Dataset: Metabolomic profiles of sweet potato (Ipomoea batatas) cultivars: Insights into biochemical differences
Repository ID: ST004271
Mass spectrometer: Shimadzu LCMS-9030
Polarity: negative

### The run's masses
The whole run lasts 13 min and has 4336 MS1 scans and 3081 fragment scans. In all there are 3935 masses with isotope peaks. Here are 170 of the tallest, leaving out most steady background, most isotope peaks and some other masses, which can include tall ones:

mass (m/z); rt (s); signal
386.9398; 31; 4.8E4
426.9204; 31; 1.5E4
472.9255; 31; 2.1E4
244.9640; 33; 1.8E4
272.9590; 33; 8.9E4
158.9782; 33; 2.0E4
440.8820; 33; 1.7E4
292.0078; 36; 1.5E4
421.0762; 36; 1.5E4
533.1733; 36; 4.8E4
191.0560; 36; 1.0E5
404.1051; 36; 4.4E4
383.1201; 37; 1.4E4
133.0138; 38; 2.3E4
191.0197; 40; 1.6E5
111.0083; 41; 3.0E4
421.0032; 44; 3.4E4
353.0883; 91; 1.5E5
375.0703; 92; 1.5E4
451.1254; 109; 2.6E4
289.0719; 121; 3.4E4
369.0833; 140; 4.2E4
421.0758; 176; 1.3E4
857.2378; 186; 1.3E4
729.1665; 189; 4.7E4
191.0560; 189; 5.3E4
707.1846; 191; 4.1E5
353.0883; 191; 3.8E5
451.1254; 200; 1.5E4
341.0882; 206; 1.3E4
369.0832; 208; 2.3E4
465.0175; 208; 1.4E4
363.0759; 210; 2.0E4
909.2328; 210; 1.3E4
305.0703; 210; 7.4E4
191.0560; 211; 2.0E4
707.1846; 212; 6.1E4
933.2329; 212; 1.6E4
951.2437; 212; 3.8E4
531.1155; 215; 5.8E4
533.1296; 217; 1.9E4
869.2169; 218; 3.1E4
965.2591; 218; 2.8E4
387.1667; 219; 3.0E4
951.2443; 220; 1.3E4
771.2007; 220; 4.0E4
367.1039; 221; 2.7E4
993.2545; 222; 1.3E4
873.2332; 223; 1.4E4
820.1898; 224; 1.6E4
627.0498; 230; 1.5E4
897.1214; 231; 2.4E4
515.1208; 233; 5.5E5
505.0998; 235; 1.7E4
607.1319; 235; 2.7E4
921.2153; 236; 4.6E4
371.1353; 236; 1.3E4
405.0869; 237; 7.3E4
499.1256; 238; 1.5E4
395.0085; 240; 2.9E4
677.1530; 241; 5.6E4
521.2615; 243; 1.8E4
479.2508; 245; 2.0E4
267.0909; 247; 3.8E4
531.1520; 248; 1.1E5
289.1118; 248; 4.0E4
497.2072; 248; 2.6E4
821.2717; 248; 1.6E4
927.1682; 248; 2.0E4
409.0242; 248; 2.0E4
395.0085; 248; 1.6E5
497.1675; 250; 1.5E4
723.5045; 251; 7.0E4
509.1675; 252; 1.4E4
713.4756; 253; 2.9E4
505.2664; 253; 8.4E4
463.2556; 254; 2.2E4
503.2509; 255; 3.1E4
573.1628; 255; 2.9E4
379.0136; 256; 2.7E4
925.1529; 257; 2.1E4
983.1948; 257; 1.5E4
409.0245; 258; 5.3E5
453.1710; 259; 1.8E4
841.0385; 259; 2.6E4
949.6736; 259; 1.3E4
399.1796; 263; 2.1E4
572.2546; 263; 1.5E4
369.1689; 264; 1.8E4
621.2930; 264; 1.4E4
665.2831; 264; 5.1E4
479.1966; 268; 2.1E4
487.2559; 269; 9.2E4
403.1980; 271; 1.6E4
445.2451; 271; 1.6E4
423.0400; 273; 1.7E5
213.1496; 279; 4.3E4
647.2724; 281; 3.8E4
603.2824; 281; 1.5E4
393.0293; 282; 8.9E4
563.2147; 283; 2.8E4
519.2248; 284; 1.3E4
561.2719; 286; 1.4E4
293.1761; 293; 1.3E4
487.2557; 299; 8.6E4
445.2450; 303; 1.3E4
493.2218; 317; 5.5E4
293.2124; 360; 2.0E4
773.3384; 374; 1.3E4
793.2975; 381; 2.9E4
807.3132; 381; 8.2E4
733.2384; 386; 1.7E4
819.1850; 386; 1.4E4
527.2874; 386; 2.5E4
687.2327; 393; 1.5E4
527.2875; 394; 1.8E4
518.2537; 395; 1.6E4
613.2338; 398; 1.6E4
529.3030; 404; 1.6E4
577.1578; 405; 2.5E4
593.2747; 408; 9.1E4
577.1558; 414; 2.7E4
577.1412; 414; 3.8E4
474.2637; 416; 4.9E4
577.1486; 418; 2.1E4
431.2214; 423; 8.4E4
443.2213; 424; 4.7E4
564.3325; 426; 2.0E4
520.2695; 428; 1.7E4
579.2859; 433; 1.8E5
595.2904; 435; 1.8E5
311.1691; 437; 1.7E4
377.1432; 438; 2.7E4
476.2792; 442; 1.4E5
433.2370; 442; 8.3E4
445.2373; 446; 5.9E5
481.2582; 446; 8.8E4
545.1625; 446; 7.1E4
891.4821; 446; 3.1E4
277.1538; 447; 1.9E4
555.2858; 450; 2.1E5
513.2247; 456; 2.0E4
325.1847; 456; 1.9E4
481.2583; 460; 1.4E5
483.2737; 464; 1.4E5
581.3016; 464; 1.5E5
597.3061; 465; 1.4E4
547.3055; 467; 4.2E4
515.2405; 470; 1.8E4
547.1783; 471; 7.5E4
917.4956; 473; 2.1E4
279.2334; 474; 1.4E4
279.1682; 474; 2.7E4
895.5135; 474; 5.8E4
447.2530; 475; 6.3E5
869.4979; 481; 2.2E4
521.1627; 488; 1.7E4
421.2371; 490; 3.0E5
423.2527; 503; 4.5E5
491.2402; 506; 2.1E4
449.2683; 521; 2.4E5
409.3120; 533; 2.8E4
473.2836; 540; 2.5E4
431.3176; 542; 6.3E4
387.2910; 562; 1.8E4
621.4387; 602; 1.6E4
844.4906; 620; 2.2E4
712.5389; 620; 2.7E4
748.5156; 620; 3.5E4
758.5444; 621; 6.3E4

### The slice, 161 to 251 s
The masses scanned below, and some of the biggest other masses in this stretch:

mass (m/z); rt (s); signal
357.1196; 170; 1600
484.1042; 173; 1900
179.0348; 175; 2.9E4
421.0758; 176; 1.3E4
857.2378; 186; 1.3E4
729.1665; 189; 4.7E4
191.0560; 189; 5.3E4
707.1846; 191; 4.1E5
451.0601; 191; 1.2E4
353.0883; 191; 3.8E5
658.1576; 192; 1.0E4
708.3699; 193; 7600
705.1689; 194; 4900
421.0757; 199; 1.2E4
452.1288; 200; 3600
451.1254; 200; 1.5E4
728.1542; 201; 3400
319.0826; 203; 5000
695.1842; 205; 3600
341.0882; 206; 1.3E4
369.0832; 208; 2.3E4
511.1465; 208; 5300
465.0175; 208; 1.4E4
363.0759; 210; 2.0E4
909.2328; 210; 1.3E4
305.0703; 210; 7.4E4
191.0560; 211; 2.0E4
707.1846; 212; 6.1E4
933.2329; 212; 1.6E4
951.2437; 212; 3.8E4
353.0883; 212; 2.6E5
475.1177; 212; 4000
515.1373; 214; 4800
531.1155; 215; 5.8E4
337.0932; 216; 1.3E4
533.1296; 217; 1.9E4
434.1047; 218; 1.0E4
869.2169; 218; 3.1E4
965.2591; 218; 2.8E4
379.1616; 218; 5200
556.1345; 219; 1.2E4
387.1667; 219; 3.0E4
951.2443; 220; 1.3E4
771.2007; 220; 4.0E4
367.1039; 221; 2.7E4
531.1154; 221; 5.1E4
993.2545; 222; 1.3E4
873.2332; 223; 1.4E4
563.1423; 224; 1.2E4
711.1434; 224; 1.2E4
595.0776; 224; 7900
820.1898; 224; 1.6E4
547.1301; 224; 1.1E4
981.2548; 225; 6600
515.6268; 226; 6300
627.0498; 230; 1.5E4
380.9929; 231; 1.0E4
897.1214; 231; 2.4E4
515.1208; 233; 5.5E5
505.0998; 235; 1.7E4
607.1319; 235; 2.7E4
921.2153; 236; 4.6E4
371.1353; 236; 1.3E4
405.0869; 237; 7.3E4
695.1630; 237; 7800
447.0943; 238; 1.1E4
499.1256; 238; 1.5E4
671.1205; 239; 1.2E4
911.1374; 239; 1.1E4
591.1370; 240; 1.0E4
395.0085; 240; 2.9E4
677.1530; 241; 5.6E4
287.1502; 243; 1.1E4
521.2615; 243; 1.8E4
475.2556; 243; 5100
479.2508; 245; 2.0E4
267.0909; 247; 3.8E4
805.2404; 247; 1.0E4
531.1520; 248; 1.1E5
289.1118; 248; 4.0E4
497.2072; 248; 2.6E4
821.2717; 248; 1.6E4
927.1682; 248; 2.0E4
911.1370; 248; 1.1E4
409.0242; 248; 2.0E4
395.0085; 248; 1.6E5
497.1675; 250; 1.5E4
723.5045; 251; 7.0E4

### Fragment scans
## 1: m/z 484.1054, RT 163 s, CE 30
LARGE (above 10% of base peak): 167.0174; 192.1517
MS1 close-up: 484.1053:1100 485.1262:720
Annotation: Likely formula C19H23N3O10S ([M-H]-, ion C19H22N3O10S-). A better scan would help confirm this.
Possible structures for C19H23N3O10S [M-H]- (probability): NC(CCC(=O)NC(CSc1c(C=CC(=O)O)ccc(O)c1O)C(=O)NCC(=O)O)C(=O)O (0.31); NC(CCC(=O)NC(CSC(=Cc1ccc(O)c(O)c1)C(=O)O)C(=O)NCC(=O)O)C(=O)O (0.05); not listed (0.64)
Peak formulas, by exact mass: 167.0174 C8H7O2S-

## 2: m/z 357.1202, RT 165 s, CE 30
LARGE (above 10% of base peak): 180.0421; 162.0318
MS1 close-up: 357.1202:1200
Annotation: Ion formula probably C16H21O9-. A better scan would help confirm this.
Possible structures for C16H22O9 [M-H]- (probability): COc1cc(C=CCO)cc(O)c1OC1OC(CO)C(O)C(O)C1O (0.19); not listed (0.81)
Peak formulas, by exact mass: 180.0421 C9H8O4-•; 162.0318 C9H6O3-•

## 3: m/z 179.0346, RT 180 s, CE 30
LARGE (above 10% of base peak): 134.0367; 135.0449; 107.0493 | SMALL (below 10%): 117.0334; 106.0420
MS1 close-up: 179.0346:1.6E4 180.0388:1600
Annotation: The ion is C9H7O4-. May be an in-source fragment.
Peak formulas, by exact mass: 135.0449 C8H7O2- (CO2 lost); 134.0367 C8H6O2-•; 107.0493 C7H7O- (C2O3 lost)

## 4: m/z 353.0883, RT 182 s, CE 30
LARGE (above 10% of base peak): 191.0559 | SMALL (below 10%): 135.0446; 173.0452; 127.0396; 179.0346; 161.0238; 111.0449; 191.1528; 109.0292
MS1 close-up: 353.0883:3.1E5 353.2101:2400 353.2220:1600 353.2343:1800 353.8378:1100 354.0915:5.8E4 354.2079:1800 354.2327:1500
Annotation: [M-H]- of Chlorogenic Acid (C16H18O9); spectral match. O=C(C=Cc1ccc(O)c(O)c1)OC1CC(O)(C(=O)O)CC(O)C1O Ambiguous: 1-Caffeoylquinic acid (O=C(C=Cc1ccc(O)c(O)c1)OC1(C(=O)O)CC(O)C(O)C(O)C1) fits too. Belongs to Organic oxygen compounds / Organooxygen compounds.
Peak formulas, by exact mass: 191.0559 C7H11O6-; 173.0452 C7H9O5-; 161.0238 C9H5O3-; 135.0446 C8H7O2-; 127.0396 C6H7O3-; 111.0449 C6H7O2-; 109.0292 C6H5O2-

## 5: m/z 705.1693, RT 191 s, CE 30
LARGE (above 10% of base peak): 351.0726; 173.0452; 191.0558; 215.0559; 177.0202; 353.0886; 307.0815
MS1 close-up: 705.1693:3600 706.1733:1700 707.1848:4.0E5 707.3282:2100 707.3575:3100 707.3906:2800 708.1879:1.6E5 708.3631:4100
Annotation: The ion is C32H33O18-. Class: Organooxygen compounds.
Peak formulas, by exact mass: 353.0886 C16H17O9-; 351.0726 C16H15O9-; 307.0815 C15H15O7-; 215.0559 C9H11O6-; 191.0558 C7H11O6-; 173.0452 C7H9O5-

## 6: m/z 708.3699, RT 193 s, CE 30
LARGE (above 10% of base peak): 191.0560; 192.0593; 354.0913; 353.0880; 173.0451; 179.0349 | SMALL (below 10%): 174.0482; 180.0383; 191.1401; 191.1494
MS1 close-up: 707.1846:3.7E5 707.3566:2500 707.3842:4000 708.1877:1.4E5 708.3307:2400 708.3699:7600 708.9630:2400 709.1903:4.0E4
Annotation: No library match. Formula: undetermined. The spectrum may be mixed.

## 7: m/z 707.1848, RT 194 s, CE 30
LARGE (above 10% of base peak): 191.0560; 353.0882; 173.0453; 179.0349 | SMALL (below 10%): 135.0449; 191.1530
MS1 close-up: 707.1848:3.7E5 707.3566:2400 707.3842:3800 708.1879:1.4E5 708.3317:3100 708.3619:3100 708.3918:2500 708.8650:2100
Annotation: This mass peaks at the same time as that of scan 4, and the two masses fit one molecule, C16H18O9, as [M-H]- there and [2M-H]- here. That would make the ion C32H35O18-.
Peak formulas, by exact mass: 353.0882 C16H17O9-; 191.0560 C7H11O6-; 179.0349 C9H7O4-; 173.0453 C7H9O5-

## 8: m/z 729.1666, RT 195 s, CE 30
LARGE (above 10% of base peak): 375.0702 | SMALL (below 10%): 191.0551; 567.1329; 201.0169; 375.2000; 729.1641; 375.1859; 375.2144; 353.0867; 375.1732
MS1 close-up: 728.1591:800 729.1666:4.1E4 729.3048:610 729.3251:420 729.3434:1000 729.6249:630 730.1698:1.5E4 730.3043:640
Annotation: This mass peaks at the same time as that of scan 4, and the two masses fit one molecule, C16H18O9, as [M-H]- there and [2M+Na-2H]- here. So this ion is probably C32H34NaO18-.
Peak formulas, by exact mass: 729.1641 precursor; 375.0702 C16H16NaO9-

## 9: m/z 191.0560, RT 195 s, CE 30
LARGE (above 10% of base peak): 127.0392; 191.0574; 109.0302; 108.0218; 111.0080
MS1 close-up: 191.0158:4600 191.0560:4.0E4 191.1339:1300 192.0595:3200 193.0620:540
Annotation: This mass peaks at the same time as that of scan 4, whose fragments include this mass, so it may be a piece broken off in the ion source. Going by this scan only: The ion is C7H11O6-. May be an in-source fragment.
Peak formulas, by exact mass: 191.0574 precursor; 127.0392 C6H7O3- (CH2O2 + H2O lost); 111.0080 C5H3O3-; 109.0302 C6H5O2-; 108.0218 C6H4O2-•

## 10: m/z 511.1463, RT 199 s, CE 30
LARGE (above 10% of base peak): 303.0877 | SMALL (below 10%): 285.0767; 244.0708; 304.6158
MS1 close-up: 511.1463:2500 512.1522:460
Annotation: The ion is C23H27O13-.
Peak formulas, by exact mass: 303.0877 C16H15O6-; 285.0767 C16H13O5-

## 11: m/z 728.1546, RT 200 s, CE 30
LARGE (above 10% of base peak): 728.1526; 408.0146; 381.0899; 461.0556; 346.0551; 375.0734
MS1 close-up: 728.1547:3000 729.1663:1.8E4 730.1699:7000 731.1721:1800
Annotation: Likely formula C23H37N7O14P2S ([M-H]-, ion C23H36N7O14P2S-).
Possible structures for C23H37N7O14P2S [M-H]- (probability): 3'-dephospho-acetyl-coenzyme A, CC(=O)SCCNC(=O)CCNC(=O)C(O)C(C)(C)COP(=O)(O)OP(=O)(O)OCC1OC(n2cnc3c(N)ncnc32)C(O)C1O (0.47); CSC(=O)CCCNC(=O)CCNC(=O)C(O)C(C)(C)OP(=O)(O)OP(=O)(O)OCC1OC(n2cnc3c(N)ncnc32)C(O)C1O (0.25); not listed (0.28)

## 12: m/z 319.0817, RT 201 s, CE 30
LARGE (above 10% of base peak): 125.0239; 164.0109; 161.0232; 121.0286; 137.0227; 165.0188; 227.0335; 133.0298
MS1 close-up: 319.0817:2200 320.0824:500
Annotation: Likely formula C16H16O7 ([M-H]-, ion C16H15O7-).
Possible structures for C16H16O7 [M-H]- (probability): COC1(O)Cc2c(O)cc(O)cc2OC1c1ccc(O)c(O)c1 (0.19); COC1(c2ccc(O)c(O)c2)Oc2cc(O)cc(O)c2CC1O (0.17); COC1(O)c2ccc(O)cc2OC(c2ccc(O)c(O)c2)C1O (0.04); not listed (0.60)
Peak formulas, by exact mass: 165.0188 C8H5O4-; 133.0298 C8H5O2-; 125.0239 C6H5O3-; 121.0286 C7H5O2-

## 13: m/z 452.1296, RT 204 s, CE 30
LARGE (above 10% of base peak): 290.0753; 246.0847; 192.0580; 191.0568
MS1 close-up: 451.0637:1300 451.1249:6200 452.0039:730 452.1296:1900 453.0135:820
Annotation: Ion formula probably C21H23O11-. What was isolated is the M+1 isotope of that ion.

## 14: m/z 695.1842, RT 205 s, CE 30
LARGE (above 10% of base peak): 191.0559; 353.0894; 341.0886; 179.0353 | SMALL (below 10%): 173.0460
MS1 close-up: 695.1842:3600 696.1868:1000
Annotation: The ion is C31H35O18-.
Peak formulas, by exact mass: 191.0559 C7H11O6-; 179.0353 C9H7O4-; 173.0460 C7H9O5-

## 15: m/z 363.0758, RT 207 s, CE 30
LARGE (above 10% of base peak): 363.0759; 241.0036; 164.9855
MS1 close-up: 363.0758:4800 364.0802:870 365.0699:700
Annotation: Ion formula probably C14H19O9S-. A better scan would help confirm this.

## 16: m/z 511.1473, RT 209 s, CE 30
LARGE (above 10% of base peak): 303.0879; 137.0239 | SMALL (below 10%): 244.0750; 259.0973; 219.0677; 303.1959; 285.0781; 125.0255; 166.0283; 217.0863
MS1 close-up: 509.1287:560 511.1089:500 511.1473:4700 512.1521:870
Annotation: The ion is C23H27O13-. Class: Flavonoids.
Peak formulas, by exact mass: 303.0879 C16H15O6-; 259.0973 C15H15O4-; 137.0239 C7H5O3-

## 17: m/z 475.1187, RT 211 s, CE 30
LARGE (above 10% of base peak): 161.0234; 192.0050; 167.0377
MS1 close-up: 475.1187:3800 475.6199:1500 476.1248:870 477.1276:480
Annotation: Reads as multiply charged ion. Another ion of the same compound would help confirm this.

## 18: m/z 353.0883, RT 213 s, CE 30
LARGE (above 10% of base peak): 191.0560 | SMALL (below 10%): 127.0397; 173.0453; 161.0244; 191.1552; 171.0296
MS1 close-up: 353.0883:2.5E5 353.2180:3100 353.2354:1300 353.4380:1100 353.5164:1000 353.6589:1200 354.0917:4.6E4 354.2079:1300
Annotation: The ion is C16H17O9-. Class: Organooxygen compounds.
Peak formulas, by exact mass: 191.0560 C7H11O6-

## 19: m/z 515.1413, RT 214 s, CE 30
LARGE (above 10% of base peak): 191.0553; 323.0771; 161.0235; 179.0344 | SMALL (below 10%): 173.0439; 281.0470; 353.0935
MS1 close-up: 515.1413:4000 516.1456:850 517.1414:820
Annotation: The ion is C22H27O14-.
Peak formulas, by exact mass: 323.0771 C15H15O8-; 191.0553 C7H11O6-; 179.0344 C9H7O4-; 161.0235 C9H5O3-

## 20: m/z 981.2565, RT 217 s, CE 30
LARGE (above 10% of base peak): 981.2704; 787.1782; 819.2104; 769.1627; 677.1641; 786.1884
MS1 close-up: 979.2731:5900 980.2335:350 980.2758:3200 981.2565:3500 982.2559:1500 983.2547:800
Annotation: Ion formula probably C43H49O26-. Another ion of the same compound would help confirm this.
Peak formulas, by exact mass: 787.1782 C29H39O25-; 769.1627 C36H33O19-; 677.1641 C20H37O25-

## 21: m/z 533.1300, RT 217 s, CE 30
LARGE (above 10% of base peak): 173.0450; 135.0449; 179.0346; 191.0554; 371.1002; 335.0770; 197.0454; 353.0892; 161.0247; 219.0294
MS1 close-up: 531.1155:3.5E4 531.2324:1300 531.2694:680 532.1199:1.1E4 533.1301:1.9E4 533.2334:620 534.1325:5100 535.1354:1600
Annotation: The ion is C25H25O13-. Class: Organooxygen compounds.
Peak formulas, by exact mass: 335.0770 C16H15O8-; 219.0294 C11H7O5-; 197.0454 C9H9O5-; 191.0554 C7H11O6-; 179.0346 C9H7O4-; 173.0450 C7H9O5-; 161.0247 C9H5O3-; 135.0449 C8H7O2-

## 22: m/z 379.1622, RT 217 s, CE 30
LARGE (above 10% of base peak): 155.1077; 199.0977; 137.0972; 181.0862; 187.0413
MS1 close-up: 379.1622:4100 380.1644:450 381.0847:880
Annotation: The ion is C16H27O10-.
Peak formulas, by exact mass: 199.0977 C10H15O4-; 181.0862 C10H13O3-; 155.1077 C9H15O2-; 137.0972 C9H13O-

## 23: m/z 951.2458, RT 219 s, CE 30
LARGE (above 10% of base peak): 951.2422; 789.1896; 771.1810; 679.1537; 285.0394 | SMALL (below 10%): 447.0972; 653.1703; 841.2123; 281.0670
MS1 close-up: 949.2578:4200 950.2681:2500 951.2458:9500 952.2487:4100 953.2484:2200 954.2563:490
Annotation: Ion formula probably C42H47O25-.
Peak formulas, by exact mass: 951.2422 precursor; 789.1896 C36H37O20-; 771.1810 C29H39O24-; 653.1703 C29H33O17-; 285.0394 C15H9O6-; 281.0670 C13H13O7-

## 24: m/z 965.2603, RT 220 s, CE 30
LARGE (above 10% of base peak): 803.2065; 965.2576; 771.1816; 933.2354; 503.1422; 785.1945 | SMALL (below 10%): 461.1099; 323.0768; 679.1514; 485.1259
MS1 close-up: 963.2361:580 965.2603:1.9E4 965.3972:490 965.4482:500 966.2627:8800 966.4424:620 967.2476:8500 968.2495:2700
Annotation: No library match. Formula: undetermined. Mass differences fit C6H10O5 to 803.2065, C6H12O6 to 785.1945.

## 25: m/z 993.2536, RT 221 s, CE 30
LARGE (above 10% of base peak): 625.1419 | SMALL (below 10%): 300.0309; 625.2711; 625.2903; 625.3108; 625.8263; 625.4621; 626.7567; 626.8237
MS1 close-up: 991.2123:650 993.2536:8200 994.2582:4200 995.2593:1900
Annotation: The ion is C44H49O26-.
Peak formulas, by exact mass: 625.1419 C27H29O17-

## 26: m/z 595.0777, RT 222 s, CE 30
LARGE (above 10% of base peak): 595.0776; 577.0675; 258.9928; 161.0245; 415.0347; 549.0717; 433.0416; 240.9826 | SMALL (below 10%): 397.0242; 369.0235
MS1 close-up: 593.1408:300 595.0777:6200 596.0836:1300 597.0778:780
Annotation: The ion is C25H23O15S-.

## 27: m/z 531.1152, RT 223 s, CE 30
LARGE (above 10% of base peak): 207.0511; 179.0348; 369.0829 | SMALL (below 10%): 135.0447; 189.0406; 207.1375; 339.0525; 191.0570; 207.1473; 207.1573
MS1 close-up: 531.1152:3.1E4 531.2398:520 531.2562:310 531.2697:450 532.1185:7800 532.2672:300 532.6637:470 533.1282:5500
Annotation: Likely formula C25H24O13 ([M-H]-, ion C25H23O13-).
Possible structures for C25H24O13 [M-H]- (probability): O=C(C=Cc1ccc(O)c(O)c1)OOC1CC(O)(C(=O)O)CC(O)C1OC(=O)C=Cc1ccc(O)c(O)c1 (0.13); not listed (0.87)
Peak formulas, by exact mass: 369.0829 C16H17O10-; 207.0511 C7H11O7-; 179.0348 C9H7O4-; 135.0447 C8H7O2-

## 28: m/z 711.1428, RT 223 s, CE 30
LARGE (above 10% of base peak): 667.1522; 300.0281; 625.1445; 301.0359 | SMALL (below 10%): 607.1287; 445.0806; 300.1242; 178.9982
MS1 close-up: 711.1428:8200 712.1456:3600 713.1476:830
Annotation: Likely formula C30H32O20 ([M-H]-, ion C30H31O20-). Class: Flavonoids.
Possible structures for C30H32O20 [M-H]- (probability): O=C(O)CC(=O)OCC1OC(OC2C(Oc3c(-c4ccc(O)c(O)c4)oc4cc(O)cc(O)c4c3=O)OC(CO)C(O)C2O)C(O)C(O)C1O (in silico) (0.14); O=C(O)CC(=O)OCC1OC(Oc2c(-c3ccc(O)c(O)c3)oc3cc(O)cc(O)c3c2=O)C(OC2OC(CO)C(O)C(O)C2O)C(O)C1O (in silico) (0.07); not listed (0.79)
Peak formulas, by exact mass: 667.1522 C29H31O18- (CO2 lost); 607.1287 C27H27O16-; 301.0359 C15H9O7-; 300.0281 C15H8O7-•

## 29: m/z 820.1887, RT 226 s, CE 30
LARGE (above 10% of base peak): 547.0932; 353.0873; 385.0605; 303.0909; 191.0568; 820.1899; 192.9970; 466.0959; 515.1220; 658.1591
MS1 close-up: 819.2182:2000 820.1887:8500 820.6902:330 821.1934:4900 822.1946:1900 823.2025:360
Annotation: Ion formula probably C35H38N3O18S-.
Peak formulas, by exact mass: 820.1899 precursor; 658.1591 C31H32NO13S-; 547.0932 C21H23O17-; 515.1220 C22H27O12S-; 303.0909 C13H19O6S-; 192.9970 C9H5O3S-; 191.0568 C7H11O6-

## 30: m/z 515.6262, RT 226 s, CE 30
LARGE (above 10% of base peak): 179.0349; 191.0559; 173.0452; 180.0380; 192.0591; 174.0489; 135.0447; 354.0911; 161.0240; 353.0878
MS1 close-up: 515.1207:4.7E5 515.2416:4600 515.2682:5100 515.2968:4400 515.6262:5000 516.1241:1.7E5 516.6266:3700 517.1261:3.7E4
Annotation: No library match. Formula: undetermined. Small ions: 173.0452 C7H9O5-. The spectrum may be mixed.

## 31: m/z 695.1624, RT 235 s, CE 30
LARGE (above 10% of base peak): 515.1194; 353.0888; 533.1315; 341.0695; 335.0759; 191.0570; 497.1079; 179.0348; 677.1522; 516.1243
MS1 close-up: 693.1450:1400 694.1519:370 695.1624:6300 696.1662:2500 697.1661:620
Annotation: The ion is C34H31O16-.

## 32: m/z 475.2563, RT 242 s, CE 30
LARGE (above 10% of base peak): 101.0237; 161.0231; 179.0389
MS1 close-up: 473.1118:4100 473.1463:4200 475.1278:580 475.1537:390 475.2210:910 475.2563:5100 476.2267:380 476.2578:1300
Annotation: Ion formula probably C23H39O10-. Another ion of the same compound would help confirm this.

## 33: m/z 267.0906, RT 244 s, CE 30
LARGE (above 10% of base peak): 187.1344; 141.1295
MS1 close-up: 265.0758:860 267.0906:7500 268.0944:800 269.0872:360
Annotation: Likely formula C10H20O6S ([M-H]-, ion C10H19O6S-).
Peak formulas, by exact mass: 187.1344 C10H19O3- (SO3 lost)

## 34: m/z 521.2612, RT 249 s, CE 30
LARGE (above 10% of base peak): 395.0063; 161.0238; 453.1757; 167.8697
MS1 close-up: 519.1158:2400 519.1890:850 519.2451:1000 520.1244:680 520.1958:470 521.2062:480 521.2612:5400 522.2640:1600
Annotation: The ion is C24H41O12-. A better scan would help confirm this. Much of the strong signal is not assigned to this ion.

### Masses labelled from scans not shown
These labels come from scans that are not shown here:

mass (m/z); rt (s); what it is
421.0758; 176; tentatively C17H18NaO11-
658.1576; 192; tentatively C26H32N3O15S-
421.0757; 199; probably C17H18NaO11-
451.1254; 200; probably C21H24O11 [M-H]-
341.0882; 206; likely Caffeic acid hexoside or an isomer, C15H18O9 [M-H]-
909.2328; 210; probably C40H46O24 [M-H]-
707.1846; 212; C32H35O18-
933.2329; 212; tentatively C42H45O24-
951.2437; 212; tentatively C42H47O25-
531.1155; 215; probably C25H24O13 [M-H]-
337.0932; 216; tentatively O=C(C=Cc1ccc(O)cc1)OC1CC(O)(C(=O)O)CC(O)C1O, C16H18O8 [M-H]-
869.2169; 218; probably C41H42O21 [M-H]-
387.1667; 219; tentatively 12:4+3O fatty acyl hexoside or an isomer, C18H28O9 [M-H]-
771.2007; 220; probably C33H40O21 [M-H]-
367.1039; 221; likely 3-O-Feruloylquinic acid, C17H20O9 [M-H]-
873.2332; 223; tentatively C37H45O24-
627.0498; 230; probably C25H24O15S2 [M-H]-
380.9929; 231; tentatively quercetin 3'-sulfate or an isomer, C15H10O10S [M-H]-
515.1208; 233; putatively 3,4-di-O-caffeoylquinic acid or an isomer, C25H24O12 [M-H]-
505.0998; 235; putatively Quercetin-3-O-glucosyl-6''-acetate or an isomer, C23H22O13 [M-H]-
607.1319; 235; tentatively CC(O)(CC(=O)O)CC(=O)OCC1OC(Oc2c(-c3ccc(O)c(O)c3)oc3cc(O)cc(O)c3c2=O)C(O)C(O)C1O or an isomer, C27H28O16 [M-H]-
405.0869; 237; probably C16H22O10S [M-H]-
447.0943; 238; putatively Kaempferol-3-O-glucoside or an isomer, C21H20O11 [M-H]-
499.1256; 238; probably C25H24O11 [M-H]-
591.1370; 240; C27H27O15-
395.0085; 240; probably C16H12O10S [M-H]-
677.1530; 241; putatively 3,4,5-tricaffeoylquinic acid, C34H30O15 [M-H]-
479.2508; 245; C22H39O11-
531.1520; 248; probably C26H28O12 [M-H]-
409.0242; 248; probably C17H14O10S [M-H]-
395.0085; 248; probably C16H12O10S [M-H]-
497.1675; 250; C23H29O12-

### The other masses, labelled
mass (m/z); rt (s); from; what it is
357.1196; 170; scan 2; tentatively C16H21O9-
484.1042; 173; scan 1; probably C19H23N3O10S [M-H]-
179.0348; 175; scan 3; C9H7O4-
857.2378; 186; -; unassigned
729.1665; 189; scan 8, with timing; probably [2M+Na-2H]- of the molecule that gives 353.0883 (putatively Chlorogenic Acid or an isomer)
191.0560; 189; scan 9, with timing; C7H11O6-, probably an in-source fragment of the molecule that gives 353.0883 (putatively Chlorogenic Acid or an isomer)
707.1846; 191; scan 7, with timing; probably [2M-H]- of the molecule that gives 353.0883 (putatively Chlorogenic Acid or an isomer)
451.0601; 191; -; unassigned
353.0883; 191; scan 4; putatively Chlorogenic Acid or an isomer, C16H18O9 [M-H]-
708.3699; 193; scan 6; unassigned
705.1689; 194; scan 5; C32H33O18-
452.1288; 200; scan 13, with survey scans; probably an isotope peak of 451.1254
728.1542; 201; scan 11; probably C23H37N7O14P2S [M-H]-
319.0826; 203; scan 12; probably C16H16O7 [M-H]-
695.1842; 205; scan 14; C31H35O18-
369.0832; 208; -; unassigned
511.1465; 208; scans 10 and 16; C23H27O13-
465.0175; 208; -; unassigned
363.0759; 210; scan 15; tentatively C14H19O9S-
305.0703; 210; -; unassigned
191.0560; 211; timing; probably an in-source fragment of the molecule that gives 353.0883 (C16H17O9-)
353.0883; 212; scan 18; C16H17O9-
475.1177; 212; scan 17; probably a multiply charged ion
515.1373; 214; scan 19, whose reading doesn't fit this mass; unassigned
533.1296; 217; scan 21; C25H25O13-
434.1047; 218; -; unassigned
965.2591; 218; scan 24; unassigned
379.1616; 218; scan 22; C16H27O10-
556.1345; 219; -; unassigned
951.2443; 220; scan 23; tentatively C42H47O25-
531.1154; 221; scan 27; probably C25H24O13 [M-H]-
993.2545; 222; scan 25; C44H49O26-
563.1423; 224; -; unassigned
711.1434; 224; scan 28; probably C30H32O20 [M-H]-
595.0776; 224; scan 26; probably C25H23O15S-
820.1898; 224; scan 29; tentatively C35H38N3O18S-
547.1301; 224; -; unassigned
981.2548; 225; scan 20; tentatively C43H49O26-
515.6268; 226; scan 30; unassigned
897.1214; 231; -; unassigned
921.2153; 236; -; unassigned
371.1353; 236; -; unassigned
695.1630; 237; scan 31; probably C34H31O16-
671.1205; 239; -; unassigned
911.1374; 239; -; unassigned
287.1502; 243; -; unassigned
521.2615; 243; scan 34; probably C24H41O12- (the spectrum may be mixed)
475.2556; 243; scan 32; tentatively C23H39O10-
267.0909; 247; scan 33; probably C10H20O6S [M-H]-
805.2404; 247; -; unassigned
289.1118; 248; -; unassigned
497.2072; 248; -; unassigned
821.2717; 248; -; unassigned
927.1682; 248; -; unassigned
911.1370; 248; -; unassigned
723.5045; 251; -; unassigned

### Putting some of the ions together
- At 191 s, 4 masses probably come from one molecule, putatively Chlorogenic Acid or an isomer (C16H18O9): 353.0883 [M-H]-, 707.1846 [2M-H]-, 729.1665 [2M+Na-2H]- and 191.0560 fragment.